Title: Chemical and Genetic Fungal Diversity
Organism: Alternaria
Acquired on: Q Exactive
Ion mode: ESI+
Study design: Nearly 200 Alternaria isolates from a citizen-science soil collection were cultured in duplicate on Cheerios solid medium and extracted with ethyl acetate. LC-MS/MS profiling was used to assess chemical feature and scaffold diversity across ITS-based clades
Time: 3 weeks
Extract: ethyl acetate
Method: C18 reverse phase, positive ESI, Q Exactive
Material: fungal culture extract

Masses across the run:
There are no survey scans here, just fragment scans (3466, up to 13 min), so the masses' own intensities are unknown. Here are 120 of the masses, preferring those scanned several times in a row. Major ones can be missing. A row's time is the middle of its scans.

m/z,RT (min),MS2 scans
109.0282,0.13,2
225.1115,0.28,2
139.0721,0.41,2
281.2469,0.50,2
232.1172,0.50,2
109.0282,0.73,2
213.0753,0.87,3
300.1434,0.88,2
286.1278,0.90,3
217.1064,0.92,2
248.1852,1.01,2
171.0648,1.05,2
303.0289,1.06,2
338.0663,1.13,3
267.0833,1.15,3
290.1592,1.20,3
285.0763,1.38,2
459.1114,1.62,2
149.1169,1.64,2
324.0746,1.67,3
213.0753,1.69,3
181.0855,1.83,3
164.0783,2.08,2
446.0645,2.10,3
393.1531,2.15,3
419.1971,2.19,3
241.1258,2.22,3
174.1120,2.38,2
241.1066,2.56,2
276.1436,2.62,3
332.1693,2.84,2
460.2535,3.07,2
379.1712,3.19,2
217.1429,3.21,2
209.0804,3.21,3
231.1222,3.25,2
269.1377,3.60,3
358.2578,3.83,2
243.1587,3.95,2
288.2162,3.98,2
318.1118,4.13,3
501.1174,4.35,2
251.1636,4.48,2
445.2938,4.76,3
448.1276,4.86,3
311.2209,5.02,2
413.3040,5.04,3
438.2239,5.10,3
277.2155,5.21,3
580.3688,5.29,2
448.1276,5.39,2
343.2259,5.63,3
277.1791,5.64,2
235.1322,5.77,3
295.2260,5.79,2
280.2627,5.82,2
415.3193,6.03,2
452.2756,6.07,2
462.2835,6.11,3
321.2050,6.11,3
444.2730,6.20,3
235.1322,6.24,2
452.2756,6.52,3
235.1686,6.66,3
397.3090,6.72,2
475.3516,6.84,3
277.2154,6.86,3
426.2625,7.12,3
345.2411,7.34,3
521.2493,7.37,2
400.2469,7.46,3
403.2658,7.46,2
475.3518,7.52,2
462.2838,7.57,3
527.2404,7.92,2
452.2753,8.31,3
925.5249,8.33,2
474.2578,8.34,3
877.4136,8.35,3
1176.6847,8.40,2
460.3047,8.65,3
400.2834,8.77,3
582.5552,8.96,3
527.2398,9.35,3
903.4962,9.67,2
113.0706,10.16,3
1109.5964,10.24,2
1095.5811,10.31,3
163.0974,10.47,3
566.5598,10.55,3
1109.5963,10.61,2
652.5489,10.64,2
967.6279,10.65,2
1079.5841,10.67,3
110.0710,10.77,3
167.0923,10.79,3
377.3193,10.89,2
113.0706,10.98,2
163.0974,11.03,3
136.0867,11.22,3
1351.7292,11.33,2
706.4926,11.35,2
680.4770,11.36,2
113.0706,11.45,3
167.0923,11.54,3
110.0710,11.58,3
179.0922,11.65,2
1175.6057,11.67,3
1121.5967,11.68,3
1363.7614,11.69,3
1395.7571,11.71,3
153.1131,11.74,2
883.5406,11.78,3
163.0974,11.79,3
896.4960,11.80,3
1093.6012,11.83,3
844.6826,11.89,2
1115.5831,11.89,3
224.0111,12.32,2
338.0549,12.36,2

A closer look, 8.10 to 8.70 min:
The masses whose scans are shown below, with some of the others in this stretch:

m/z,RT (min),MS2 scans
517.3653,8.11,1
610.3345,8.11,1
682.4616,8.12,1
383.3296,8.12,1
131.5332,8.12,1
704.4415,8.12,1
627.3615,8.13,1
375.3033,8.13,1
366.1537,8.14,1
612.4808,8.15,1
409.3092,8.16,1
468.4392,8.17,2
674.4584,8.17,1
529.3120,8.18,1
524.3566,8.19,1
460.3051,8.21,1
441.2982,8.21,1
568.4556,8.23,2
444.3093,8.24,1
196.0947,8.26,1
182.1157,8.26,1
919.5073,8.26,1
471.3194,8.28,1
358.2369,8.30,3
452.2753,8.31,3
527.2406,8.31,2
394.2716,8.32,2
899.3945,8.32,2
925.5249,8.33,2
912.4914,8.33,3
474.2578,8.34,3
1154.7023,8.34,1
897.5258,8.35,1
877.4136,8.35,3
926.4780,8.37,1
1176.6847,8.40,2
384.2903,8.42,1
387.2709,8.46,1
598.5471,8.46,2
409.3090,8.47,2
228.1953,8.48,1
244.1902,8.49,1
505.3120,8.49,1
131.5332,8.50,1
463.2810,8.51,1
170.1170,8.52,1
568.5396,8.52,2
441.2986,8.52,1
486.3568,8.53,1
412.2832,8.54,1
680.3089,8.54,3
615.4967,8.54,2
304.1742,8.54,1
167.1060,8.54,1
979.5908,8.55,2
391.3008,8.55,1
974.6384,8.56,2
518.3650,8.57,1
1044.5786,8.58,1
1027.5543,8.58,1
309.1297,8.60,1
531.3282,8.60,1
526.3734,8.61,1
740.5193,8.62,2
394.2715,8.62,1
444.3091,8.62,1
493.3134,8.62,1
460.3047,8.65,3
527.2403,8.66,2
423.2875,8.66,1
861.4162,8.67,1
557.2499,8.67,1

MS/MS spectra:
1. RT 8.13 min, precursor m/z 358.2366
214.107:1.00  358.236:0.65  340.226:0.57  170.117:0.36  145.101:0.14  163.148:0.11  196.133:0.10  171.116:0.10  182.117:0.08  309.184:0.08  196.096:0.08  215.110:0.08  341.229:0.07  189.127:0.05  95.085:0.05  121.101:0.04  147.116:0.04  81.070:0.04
Losses from the precursor: H2O to 340.226. Fragments with one fitting formula: 171.116 C13H15+, 170.117 C9H16NO2+, 163.148 C12H19+, 145.101 C11H13+.

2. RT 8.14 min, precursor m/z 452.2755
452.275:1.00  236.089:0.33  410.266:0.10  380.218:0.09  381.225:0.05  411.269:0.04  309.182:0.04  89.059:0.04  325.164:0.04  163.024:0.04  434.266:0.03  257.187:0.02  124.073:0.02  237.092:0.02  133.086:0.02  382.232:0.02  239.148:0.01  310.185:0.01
C26H39NNaO4+; most likely C26H39NO4 as [M+Na]+. No structure assigned.
Peak assignments:
- 124.073: C5H11NNaO+
- 163.024: C6H6NNaO3+•
- 236.089: C10H15NNaO4+
- 257.187: C16H26NaO+
- 309.182: C19H26NaO2+
- 325.164: C18H24NNaO3+•
- 380.218: C22H31NNaO3+ loss of C4H8O
- 410.266: C24H37NNaO3+ loss of C2H2O
- 434.266: C26H37NNaO3+ loss of H2O
- 452.275: C26H39NNaO4+ (precursor)

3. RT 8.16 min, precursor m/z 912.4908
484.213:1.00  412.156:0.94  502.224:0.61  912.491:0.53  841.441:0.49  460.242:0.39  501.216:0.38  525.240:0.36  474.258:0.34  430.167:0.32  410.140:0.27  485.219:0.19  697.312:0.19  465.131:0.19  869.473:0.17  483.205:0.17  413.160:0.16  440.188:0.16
Unknown.

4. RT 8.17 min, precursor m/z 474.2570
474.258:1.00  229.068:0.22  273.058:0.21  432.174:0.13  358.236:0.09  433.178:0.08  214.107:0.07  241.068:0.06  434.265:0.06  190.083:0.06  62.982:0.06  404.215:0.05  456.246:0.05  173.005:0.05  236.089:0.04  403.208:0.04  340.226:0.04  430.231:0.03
Comes out with scan 2, and together they fit one molecule, C26H39NO4, as [M+Na]+ there and [M+2Na-H]+ here. From this scan alone: Ion formula probably C21H42NNaO7P+. This spectrum alone may not be enough to confirm it.

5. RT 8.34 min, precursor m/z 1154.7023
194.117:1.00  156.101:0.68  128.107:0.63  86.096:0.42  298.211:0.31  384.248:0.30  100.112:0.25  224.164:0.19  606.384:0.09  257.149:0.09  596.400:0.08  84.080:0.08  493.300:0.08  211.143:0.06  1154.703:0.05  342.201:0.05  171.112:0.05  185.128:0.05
[M+H]+ of C59H95N9O14; a weak lead is Clavariopsin G, CCC(C)C1C(=O)N(C)C(CC(C)C)C(=O)NCC(=O)N(C)C(C(C)C)C(=O)NC(Cc2ccc(OC)cc2)C(=O)OC(C(C)C)C(=O)N2CCCCC2C(=O)N(C)C(C(C)C)C(=O)NC(C(C)C)C(=O)N(C)C(CC(=O)O)C(=O)N1C or something close to it. Likely class: Peptidomimetics.
Peak assignments:
- 84.080: C5H10N+
- 86.096: C5H12N+
- 100.112: C6H14N+
- 128.107: C7H14NO+
- 156.101: C8H14NO2+
- 171.112: C8H15N2O2+
- 185.128: C9H17N2O2+
- 194.117: C11H16NO2+
- 211.143: C11H19N2O2+
- 224.164: C13H22NO2+
- 257.149: C12H21N2O4+
- 298.211: C15H28N3O3+
- 342.201: C16H28N3O5+
- 384.248: C19H34N3O5+
- 1154.703: C59H96N9O14+ (precursor)

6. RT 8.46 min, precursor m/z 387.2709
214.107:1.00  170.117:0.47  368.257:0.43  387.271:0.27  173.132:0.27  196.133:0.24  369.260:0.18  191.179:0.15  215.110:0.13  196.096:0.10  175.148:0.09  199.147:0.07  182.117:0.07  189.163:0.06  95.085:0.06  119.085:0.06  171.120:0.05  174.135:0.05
C24H36NO3+; most likely C24H35NO3 as [M+H]+. No structure assigned. What was isolated is the M+1 isotope of that ion.

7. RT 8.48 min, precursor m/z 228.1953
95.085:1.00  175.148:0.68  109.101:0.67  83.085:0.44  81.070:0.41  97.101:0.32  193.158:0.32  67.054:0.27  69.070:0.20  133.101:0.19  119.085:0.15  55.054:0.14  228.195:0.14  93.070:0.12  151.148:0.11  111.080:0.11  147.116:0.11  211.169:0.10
Ion formula C13H26NO2+; adduct and structure open. Likely class: Fatty Acyls.
Peak assignments:
- 55.054: C4H7+
- 67.054: C5H7+
- 69.070: C5H9+
- 81.070: C6H9+
- 83.085: C6H11+
- 93.070: C7H9+
- 95.085: C7H11+
- 97.101: C7H13+
- 109.101: C8H13+
- 111.080: C7H11O+
- 119.085: C9H11+
- 133.101: C10H13+
- 147.116: C11H15+
- 151.148: C11H19+ loss of C2H7NO2
- 175.148: C13H19+ loss of 2 H2O + NH3
- 193.158: C13H21O+ loss of H2O + NH3
- 211.169: C13H23O2+ loss of NH3
- 228.195: C13H26NO2+ (precursor)

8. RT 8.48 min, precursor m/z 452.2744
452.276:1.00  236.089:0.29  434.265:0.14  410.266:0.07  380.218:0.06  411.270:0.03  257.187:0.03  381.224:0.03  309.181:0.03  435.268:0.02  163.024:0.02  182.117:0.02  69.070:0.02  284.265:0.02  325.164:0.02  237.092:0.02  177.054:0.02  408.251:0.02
C26H39NNaO4+; most likely C26H39NO4 as [M+Na]+. No structure assigned.
Peak assignments:
- 69.070: C5H9+
- 177.054: C10H9O3+
- 182.117: C10H16NO2+
- 236.089: C10H15NNaO4+
- 257.187: C16H26NaO+
- 309.181: C19H26NaO2+
- 380.218: C22H31NNaO3+ loss of C4H8O
- 408.251: C24H35NNaO3+ loss of C2H4O
- 410.266: C24H37NNaO3+ loss of C2H2O
- 434.265: C26H37NNaO3+ loss of H2O
- 452.276: C26H39NNaO4+ (precursor)

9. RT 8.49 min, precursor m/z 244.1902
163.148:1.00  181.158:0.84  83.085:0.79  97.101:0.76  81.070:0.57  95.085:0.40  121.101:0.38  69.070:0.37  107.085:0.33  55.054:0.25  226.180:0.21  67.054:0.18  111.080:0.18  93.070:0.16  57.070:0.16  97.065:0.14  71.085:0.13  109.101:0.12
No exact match. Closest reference: Brassylic acid, O=C(O)CCCCCCCCCCCC(=O)O ([M+H]+ 245.1747), shifted by -0.9840 (+HN -O). Ion C13H26NO3+, neutral C13H25NO3. Likely change: O replaced by NH (such as acid to amide). The scaffold is a hypothesis.
Peak assignments:
- 55.054: C4H7+
- 57.070: C4H9+
- 67.054: C5H7+
- 69.070: C5H9+
- 71.085: C5H11+
- 81.070: C6H9+
- 83.085: C6H11+
- 93.070: C7H9+
- 95.085: C7H11+
- 97.065: C6H9O+
- 97.101: C7H13+
- 107.085: C8H11+
- 109.101: C8H13+
- 111.080: C7H11O+
- 121.101: C9H13+
- 163.148: C12H19+
- 181.158: C12H21O+ loss of CH5NO2
- 226.180: C13H24NO2+ loss of H2O

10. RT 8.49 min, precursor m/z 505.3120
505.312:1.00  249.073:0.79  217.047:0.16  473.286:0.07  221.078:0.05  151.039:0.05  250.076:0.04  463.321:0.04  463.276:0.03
C27H46NaO7+; most likely C27H46O7 as [M+Na]+. No structure assigned.
Peak assignments:
- 151.039: C8H7O3+
- 217.047: C10H10NaO4+
- 221.078: C10H14NaO4+
- 249.073: C11H14NaO5+
- 473.286: C26H42NaO6+ loss of CH4O
- 505.312: C27H46NaO7+ (precursor)

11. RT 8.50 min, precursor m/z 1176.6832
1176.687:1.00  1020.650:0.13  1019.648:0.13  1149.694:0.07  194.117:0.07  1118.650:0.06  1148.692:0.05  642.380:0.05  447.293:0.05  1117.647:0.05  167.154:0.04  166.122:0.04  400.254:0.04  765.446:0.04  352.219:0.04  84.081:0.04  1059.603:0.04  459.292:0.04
Appears at about the same time as scan 5, and together they fit one molecule, C59H95N9O14, as [M+H]+ there and [M+Na]+ here. That would make the ion C59H95N9NaO14+.
Possible structures for C59H95N9O14 [M+Na]+ (probability):
- 0.16 CCC(C)C1C(=O)N(C)C(C(C)CC)C(=O)NCC(=O)N(C)C(C(C)C)C(=O)NC(Cc2ccc(OC)cc2)C(=O)OC(C(C)C)C(=O)N2CCCCC2C(=O)N(C)C(C(C)C)C(=O)NC(C(C)C)C(=O)N(C)C(CC(=O)O)C(=O)N1C
- 0.07 CCC(C)C1C(=O)NCC(=O)N(C)C(C(C)C)C(=O)NC(Cc2ccc(OC)cc2)C(=O)OC(C(C)C)C(=O)N2CCCCC2C(=O)N(C)C(C(C)C)C(=O)NC(C(C)C)C(=O)N(C)C(CC(=O)O)C(=O)N(C)C(=O)C(C(C)CC)N1C
- 0.05 Clavariopsin G, CCC(C)C1C(=O)N(C)C(CC(C)C)C(=O)NCC(=O)N(C)C(C(C)C)C(=O)NC(Cc2ccc(OC)cc2)C(=O)OC(C(C)C)C(=O)N2CCCCC2C(=O)N(C)C(C(C)C)C(=O)NC(C(C)C)C(=O)N(C)C(CC(=O)O)C(=O)N1C
- 0.72 something else
Peak assignments:
- 84.081: C5H10N+
- 166.122: C10H16NO+
- 167.154: C10H19N2+
- 194.117: C11H16NO2+
- 1059.603: C54H84N8NaO12+
- 1117.647: C57H90N8NaO13+ loss of C2H5NO
- 1148.692: C58H95N9NaO13+ loss of CO
- 1176.687: C59H95N9NaO14+ (precursor)

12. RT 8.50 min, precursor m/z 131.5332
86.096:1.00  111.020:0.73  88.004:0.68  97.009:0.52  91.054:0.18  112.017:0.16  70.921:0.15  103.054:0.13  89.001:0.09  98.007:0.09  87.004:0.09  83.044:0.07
Unknown.

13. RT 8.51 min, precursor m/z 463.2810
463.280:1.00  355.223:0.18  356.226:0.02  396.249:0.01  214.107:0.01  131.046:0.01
C28H40NaO4+; most likely C28H40O4 as [M+Na]+. No structure assigned.
Possible structures for C28H40O4 [M+Na]+ (probability):
- 0.48 Jiangxienone, CC(C)C(C)C=CC(C)C1CCC2C(=CC(=O)OC3(C)CCC=CC3=O)C(=O)CCC21C
- 0.52 something else
Peak assignments:
- 131.046: C7H8NaO+
- 355.223: C21H32NaO3+
- 463.280: C28H40NaO4+ (precursor)

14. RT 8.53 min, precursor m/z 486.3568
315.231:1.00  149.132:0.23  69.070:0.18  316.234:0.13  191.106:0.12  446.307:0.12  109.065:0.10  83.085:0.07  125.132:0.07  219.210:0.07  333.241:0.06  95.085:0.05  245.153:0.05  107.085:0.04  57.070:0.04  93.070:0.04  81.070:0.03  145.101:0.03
Ion formula probably C30H48NO4+. Another ion of the same compound would help confirm this.
Peak assignments:
- 57.070: C4H9+
- 69.070: C5H9+
- 83.085: C6H11+
- 95.085: C7H11+
- 107.085: C8H11+
- 109.065: C7H9O+
- 125.132: C9H17+
- 149.132: C11H17+
- 191.106: C12H15O2+
- 219.210: C16H27+
- 245.153: C16H21O2+
- 315.231: C21H31O2+
- 333.241: C21H33O3+

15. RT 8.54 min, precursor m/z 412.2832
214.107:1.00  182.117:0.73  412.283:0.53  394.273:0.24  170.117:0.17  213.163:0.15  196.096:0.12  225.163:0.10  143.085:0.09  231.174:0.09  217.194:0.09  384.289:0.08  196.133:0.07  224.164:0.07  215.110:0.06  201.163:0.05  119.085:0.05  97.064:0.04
Ion formula C26H38NO3+; adduct and structure open. Likely class: Prenol lipids.
Peak assignments:
- 97.064: C6H9O+
- 119.085: C9H11+
- 143.085: C11H11+
- 170.117: C9H16NO2+
- 182.117: C10H16NO2+
- 196.096: C10H14NO3+
- 196.133: C11H18NO2+
- 201.163: C15H21+
- 213.163: C16H21+
- 217.194: C16H25+
- 224.164: C13H22NO2+
- 225.163: C17H21+
- 231.174: C16H23O+
- 384.289: C25H38NO2+ loss of CO
- 394.273: C26H36NO2+ loss of H2O
- 412.283: C26H38NO3+ (precursor)

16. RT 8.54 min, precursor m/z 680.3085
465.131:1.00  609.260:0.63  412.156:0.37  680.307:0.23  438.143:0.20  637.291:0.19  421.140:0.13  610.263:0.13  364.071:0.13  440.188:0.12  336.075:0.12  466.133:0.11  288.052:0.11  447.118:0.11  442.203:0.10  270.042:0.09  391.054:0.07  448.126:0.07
Unassigned.

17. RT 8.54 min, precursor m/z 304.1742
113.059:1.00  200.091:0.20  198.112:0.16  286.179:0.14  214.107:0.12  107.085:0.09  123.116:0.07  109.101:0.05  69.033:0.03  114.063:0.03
Tentatively C=C(C)C(=O)OCCOCCOCCOC(=O)C(=C)C (C14H22O6, [M+NH4]+).
Possible structures for C14H22O6 [M+NH4]+ (probability):
- 0.65 C=C(C)C(=O)OCCOCCOCCOC(=O)C(=C)C
- 0.35 something else
Peak assignments:
- 107.085: C8H11+
- 109.101: C8H13+
- 113.059: C6H9O2+
- 123.116: C9H15+
- 198.112: C10H16NO3+
- 200.091: C9H14NO4+
- 214.107: C10H16NO4+ loss of C4H10O2

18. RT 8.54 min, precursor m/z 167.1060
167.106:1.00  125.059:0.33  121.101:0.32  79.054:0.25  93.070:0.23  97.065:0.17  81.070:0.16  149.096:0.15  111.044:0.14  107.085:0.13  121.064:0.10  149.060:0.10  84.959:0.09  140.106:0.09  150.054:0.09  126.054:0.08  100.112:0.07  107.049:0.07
Ion formula C10H15O2+; adduct and structure open.
Peak assignments:
- 79.054: C6H7+ loss of C4H8O2
- 81.070: C6H9+ loss of C4H6O2
- 93.070: C7H9+ loss of C3H6O2
- 97.065: C6H9O+ loss of C4H6O
- 107.049: C7H7O+ loss of C3H8O
- 107.085: C8H11+ loss of C2H4O2
- 111.044: C6H7O2+ loss of C4H8
- 121.064: C8H9O+ loss of C2H6O
- 121.101: C9H13+ loss of CH2O2
- 125.059: C7H9O2+ loss of C3H6
- 149.096: C10H13O+ loss of H2O
- 167.106: C10H15O2+ (precursor)

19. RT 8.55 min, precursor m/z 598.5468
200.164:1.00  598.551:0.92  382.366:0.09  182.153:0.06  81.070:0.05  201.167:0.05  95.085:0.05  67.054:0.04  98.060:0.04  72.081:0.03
Ion formula probably C35H72N3O4+.
Peak assignments:
- 81.070: C6H9+
- 95.085: C7H11+
- 182.153: C11H20NO+
- 200.164: C11H22NO2+
- 382.366: C24H48NO2+
- 598.551: C35H72N3O4+ (precursor)

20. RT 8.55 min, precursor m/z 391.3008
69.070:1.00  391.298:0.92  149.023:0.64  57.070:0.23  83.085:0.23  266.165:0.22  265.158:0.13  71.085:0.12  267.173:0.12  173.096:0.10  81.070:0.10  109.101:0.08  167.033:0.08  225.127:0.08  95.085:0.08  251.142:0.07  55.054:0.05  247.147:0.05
Fragments with one fitting formula: 109.101 C8H13+, 95.085 C7H11+, 83.085 C6H11+, 81.070 C6H9+, 71.085 C5H11+, 69.070 C5H9+, 57.070 C4H9+, 55.054 C4H7+.

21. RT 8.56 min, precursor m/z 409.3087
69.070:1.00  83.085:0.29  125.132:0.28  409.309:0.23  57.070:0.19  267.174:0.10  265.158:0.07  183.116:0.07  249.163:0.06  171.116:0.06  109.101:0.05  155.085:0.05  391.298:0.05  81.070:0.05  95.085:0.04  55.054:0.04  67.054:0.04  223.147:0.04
Ion formula C28H41O2+; adduct and structure open.
Possible structures for C28H40O2 [M+H]+ (probability):
- 0.08 Tricholimbrin C, Cc1c2c(cc3c1CCC1(C)C3C(=O)CC1C(C)C=CC(C)C(C)C)CCC(O)C2
- 0.03 Citreoanthrasteroide A, Cc1c2c(cc3c1C(=O)CC1(C)C3CCC1C(C)C=CC(C)C(C)C)CCC(O)C2
- 0.89 something else
Peak assignments:
- 57.070: C4H9+
- 69.070: C5H9+
- 81.070: C6H9+
- 83.085: C6H11+
- 95.085: C7H11+
- 109.101: C8H13+
- 125.132: C9H17+
- 155.085: C12H11+
- 171.116: C13H15+
- 183.116: C14H15+
- 249.163: C19H21+
- 265.158: C19H21O+
- 267.174: C19H23O+
- 391.298: C28H39O+ loss of H2O
- 409.309: C28H41O2+ (precursor)

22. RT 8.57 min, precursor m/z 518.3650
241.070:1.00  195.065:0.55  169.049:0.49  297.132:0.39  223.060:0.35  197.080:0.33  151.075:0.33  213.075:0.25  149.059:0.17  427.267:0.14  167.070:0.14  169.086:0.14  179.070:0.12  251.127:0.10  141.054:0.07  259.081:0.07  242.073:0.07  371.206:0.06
C27H52NO8+; most likely C27H48O8 as [M+NH4]+. No structure assigned.
Peak assignments:
- 141.054: C7H9O3+
- 149.059: C9H9O2+
- 151.075: C9H11O2+
- 167.070: C9H11O3+
- 169.049: C8H9O4+
- 169.086: C9H13O3+
- 179.070: C10H11O3+
- 195.065: C10H11O4+
- 197.080: C10H13O4+
- 213.075: C10H13O5+
- 223.060: C11H11O5+
- 241.070: C11H13O6+
- 251.127: C14H19O4+
- 259.081: C11H15O7+

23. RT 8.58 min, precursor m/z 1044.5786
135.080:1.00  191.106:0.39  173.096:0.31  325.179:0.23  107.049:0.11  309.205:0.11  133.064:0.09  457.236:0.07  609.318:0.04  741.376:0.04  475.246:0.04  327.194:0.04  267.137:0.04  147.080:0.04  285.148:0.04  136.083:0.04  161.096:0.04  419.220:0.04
C63H82NO12+; most likely C63H78O12 as [M+NH4]+. No structure assigned.
Peak assignments:
- 107.049: C7H7O+
- 133.064: C9H9O+
- 135.080: C9H11O+
- 173.096: C12H13O+
- 191.106: C12H15O2+
- 309.205: C18H29O4+
- 325.179: C21H25O3+
- 327.194: C21H27O3+
- 457.236: C30H33O4+
- 475.246: C30H35O5+
- 609.318: C39H45O6+
- 741.376: C48H53O7+

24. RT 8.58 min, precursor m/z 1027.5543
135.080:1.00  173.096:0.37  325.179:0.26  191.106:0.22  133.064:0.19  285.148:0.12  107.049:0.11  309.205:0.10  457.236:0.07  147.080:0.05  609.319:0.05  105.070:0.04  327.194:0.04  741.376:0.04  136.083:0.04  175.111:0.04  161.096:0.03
Appears at about the same time as scan 23, and together they fit one molecule, C63H78O12, as [M+NH4]+ there and [M+H]+ here. That would make the ion C63H79O12+.
Peak assignments:
- 105.070: C8H9+
- 107.049: C7H7O+
- 133.064: C9H9O+
- 135.080: C9H11O+
- 147.080: C10H11O+
- 173.096: C12H13O+
- 191.106: C12H15O2+
- 285.148: C18H21O3+
- 309.205: C18H29O4+
- 325.179: C21H25O3+
- 327.194: C21H27O3+
- 457.236: C30H33O4+
- 609.319: C39H45O6+

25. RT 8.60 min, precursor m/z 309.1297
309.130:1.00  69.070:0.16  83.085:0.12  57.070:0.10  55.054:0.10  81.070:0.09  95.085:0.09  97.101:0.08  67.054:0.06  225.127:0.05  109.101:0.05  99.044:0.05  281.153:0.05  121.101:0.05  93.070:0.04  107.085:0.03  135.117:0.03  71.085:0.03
C14H22NaO6+; most likely C14H22O6 as [M+Na]+. No structure assigned.
Peak assignments:
- 55.054: C4H7+
- 57.070: C4H9+
- 67.054: C5H7+
- 69.070: C5H9+
- 71.085: C5H11+
- 81.070: C6H9+
- 83.085: C6H11+
- 93.070: C7H9+
- 95.085: C7H11+
- 97.101: C7H13+
- 99.044: C5H7O2+
- 107.085: C8H11+
- 109.101: C8H13+
- 121.101: C9H13+
- 135.117: C10H15+
- 309.130: C14H22NaO6+ (precursor)

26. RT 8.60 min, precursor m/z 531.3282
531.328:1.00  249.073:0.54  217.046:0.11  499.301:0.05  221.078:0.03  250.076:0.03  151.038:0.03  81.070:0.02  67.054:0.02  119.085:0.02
C29H48NaO7+; most likely C29H48O7 as [M+Na]+. No structure assigned.
Peak assignments:
- 67.054: C5H7+
- 81.070: C6H9+
- 151.038: C8H7O3+
- 217.046: C10H10NaO4+
- 221.078: C10H14NaO4+
- 249.073: C11H14NaO5+
- 499.301: C28H44NaO6+ loss of CH4O
- 531.328: C29H48NaO7+ (precursor)

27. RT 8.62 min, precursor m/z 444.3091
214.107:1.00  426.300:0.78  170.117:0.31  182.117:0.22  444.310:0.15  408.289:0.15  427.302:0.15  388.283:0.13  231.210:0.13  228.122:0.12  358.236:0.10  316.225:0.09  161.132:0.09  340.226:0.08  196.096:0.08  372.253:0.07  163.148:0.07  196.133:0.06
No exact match. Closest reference: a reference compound, CCC(C)c1c(O)c(C(=O)C2C3C(C)CC(C)CC3C=CC2C2(C)OC2C)c(O)n1C ([M+H]+ 430.2952), shifted by +14.0157 (+CH2). So [M+H]+ of C27H41NO4. Likely change: one more CH2 (methylated form or homolog). Treat the relationship as a lead only.
Peak assignments:
- 161.132: C12H17+
- 163.148: C12H19+
- 170.117: C9H16NO2+
- 182.117: C10H16NO2+
- 196.096: C10H14NO3+
- 196.133: C11H18NO2+
- 214.107: C10H16NO4+
- 228.122: C11H18NO4+
- 231.210: C17H27+
- 316.225: C20H30NO2+
- 340.226: C22H30NO2+
- 358.236: C22H32NO3+ loss of C5H10O
- 372.253: C23H34NO3+ loss of C4H8O
- 388.283: C24H38NO3+ loss of C3H4O
- 408.289: C27H38NO2+ loss of 2 H2O
- 426.300: C27H40NO3+ loss of H2O
- 444.310: C27H42NO4+ (precursor)

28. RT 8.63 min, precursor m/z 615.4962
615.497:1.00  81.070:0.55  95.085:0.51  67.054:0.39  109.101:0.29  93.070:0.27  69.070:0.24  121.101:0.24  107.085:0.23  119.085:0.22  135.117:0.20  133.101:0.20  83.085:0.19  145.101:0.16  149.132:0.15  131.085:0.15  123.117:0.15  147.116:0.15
Ion formula C39H67O5+; adduct and structure open.
Peak assignments:
- 67.054: C5H7+
- 69.070: C5H9+
- 81.070: C6H9+
- 83.085: C6H11+
- 93.070: C7H9+
- 95.085: C7H11+
- 107.085: C8H11+
- 109.101: C8H13+
- 119.085: C9H11+
- 121.101: C9H13+
- 123.117: C9H15+
- 131.085: C10H11+
- 133.101: C10H13+
- 135.117: C10H15+
- 145.101: C11H13+
- 147.116: C11H15+
- 149.132: C11H17+
- 615.497: C39H67O5+ (precursor)

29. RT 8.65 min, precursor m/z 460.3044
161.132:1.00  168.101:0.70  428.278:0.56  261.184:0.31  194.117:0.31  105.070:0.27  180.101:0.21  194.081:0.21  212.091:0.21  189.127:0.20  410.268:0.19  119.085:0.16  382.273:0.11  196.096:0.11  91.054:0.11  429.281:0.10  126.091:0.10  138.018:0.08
Ion formula C27H42NO5+; adduct and structure open.
Peak assignments:
- 91.054: C7H7+
- 105.070: C8H9+
- 119.085: C9H11+
- 126.091: C7H12NO+
- 138.018: C6H4NO3+
- 161.132: C12H17+
- 168.101: C9H14NO2+
- 180.101: C10H14NO2+
- 189.127: C13H17O+
- 194.081: C10H12NO3+
- 194.117: C11H16NO2+
- 196.096: C10H14NO3+
- 212.091: C10H14NO4+
- 261.184: C17H25O2+
- 382.273: C25H36NO2+ loss of C2H6O3
- 410.268: C26H36NO3+
- 428.278: C26H38NO4+ loss of CH4O

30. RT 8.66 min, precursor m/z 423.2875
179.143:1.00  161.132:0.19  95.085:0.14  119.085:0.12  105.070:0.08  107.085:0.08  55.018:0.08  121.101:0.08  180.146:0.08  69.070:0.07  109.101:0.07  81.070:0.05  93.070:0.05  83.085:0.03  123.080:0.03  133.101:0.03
Ion formula C28H39O3+; adduct and structure open.
Peak assignments:
- 55.018: C3H3O+
- 69.070: C5H9+
- 81.070: C6H9+
- 93.070: C7H9+
- 95.085: C7H11+
- 105.070: C8H9+
- 107.085: C8H11+
- 109.101: C8H13+
- 119.085: C9H11+
- 121.101: C9H13+
- 161.132: C12H17+
- 179.143: C12H19O+

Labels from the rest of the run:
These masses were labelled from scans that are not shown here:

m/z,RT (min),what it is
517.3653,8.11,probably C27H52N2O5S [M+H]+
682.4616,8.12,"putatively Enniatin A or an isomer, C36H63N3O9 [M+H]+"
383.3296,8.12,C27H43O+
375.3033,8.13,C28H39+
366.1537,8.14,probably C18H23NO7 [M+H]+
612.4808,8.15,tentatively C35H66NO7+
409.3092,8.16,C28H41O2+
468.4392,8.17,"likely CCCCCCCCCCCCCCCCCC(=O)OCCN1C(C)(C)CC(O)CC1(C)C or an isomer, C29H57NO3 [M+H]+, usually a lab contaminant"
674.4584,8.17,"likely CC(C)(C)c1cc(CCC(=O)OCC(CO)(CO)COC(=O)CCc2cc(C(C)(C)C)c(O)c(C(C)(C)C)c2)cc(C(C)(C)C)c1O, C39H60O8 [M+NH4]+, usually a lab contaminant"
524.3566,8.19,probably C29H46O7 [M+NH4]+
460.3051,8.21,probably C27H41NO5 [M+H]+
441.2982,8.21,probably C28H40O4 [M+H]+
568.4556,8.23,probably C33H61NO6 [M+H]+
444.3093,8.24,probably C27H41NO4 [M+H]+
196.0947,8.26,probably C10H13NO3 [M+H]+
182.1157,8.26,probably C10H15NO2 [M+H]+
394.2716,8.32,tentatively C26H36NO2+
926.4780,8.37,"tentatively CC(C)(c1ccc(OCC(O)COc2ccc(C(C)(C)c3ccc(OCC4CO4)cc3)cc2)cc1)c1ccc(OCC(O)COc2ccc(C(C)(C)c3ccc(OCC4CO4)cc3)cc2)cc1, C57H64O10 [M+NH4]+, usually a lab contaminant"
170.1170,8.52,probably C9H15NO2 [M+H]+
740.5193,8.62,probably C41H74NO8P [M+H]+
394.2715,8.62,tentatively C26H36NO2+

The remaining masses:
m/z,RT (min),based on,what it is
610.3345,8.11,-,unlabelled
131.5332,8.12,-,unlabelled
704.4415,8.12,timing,probably [M+Na]+ of the molecule that gives 682.4616 (putatively Enniatin A or an isomer)
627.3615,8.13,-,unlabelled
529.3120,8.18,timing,probably [M+Na]+ of the molecule that gives 524.3566 (C29H46O7)
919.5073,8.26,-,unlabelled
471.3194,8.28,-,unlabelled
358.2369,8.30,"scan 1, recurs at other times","unlabelled (perhaps background, or a peak's tail)"
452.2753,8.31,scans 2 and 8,probably C26H39NO4 [M+Na]+
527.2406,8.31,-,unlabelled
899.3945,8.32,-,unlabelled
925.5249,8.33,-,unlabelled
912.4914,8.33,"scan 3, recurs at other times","unlabelled (perhaps background, or a peak's tail)"
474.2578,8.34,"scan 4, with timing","tentatively C21H42NNaO7P+, though it may just be [M+2Na-H]+ of the molecule that gives 452.2753 (C26H39NO4)"
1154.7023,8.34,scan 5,"tentatively Clavariopsin G or an isomer, C59H95N9O14 [M+H]+"
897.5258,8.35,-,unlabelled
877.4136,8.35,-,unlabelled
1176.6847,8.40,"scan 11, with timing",probably [M+Na]+ of the molecule that gives 1154.7023 (tentatively Clavariopsin G or an isomer)
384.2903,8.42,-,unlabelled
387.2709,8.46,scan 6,perhaps an isotope peak of C24H36NO3+
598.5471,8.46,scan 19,tentatively C35H72N3O4+
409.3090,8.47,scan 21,C28H41O2+
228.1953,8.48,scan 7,C13H26NO2+
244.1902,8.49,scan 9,probably C13H25NO3 [M+H]+
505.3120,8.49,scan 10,probably C27H46O7 [M+Na]+
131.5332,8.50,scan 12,unlabelled
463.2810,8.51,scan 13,probably C28H40O4 [M+Na]+
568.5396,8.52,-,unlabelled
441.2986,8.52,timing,probably [M+H]+ of the molecule that gives 463.2810 (C28H40O4)
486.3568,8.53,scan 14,tentatively C30H48NO4+
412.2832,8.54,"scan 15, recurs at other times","C26H38NO3+ (perhaps background, or a peak's tail)"
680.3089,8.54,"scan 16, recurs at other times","unlabelled (perhaps background, or a peak's tail)"
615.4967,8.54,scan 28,C39H67O5+
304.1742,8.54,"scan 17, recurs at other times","tentatively C=C(C)C(=O)OCCOCCOCCOC(=O)C(=C)C, C14H22O6 [M+NH4]+, usually a lab contaminant (perhaps background, or a peak's tail)"
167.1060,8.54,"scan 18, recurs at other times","C10H15O2+ (perhaps background, or a peak's tail)"
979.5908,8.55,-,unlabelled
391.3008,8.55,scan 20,unlabelled
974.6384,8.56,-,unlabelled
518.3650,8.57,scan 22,probably C27H48O8 [M+NH4]+
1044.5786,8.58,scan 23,probably C63H78O12 [M+NH4]+
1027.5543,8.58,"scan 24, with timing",probably [M+H]+ of the molecule that gives 1044.5786 (C63H78O12)
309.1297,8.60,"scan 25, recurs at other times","probably C14H22O6 [M+Na]+ (perhaps background, or a peak's tail)"
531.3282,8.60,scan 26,probably C29H48O7 [M+Na]+
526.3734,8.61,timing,probably [M+NH4]+ of the molecule that gives 531.3282 (C29H48O7)
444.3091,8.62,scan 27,probably C27H41NO4 [M+H]+
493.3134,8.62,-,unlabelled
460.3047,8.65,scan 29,C27H42NO5+
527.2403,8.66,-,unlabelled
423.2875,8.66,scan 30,C28H39O3+
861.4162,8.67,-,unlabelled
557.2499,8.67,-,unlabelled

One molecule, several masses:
- At 8.12 min, 2 masses probably come from one molecule, putatively Enniatin A or an isomer (C36H63N3O9): 682.4616 [M+H]+ and 704.4415 [M+Na]+.
- At 8.19 min, 2 masses probably come from one molecule, C29H46O7: 524.3566 [M+NH4]+ and 529.3120 [M+Na]+.
- At 8.34 min, 2 masses probably come from one molecule, tentatively Clavariopsin G or an isomer (C59H95N9O14): 1154.7023 [M+H]+ and 1176.6847 [M+Na]+.
- At 8.51 min, 2 masses probably come from one molecule, C28H40O4: 463.2810 [M+Na]+ and 441.2986 [M+H]+.
- At 8.58 min, 2 masses probably come from one molecule, C63H78O12: 1044.5786 [M+NH4]+ and 1027.5543 [M+H]+.
- At 8.60 min, 2 masses probably come from one molecule, C29H48O7: 531.3282 [M+Na]+ and 526.3734 [M+NH4]+.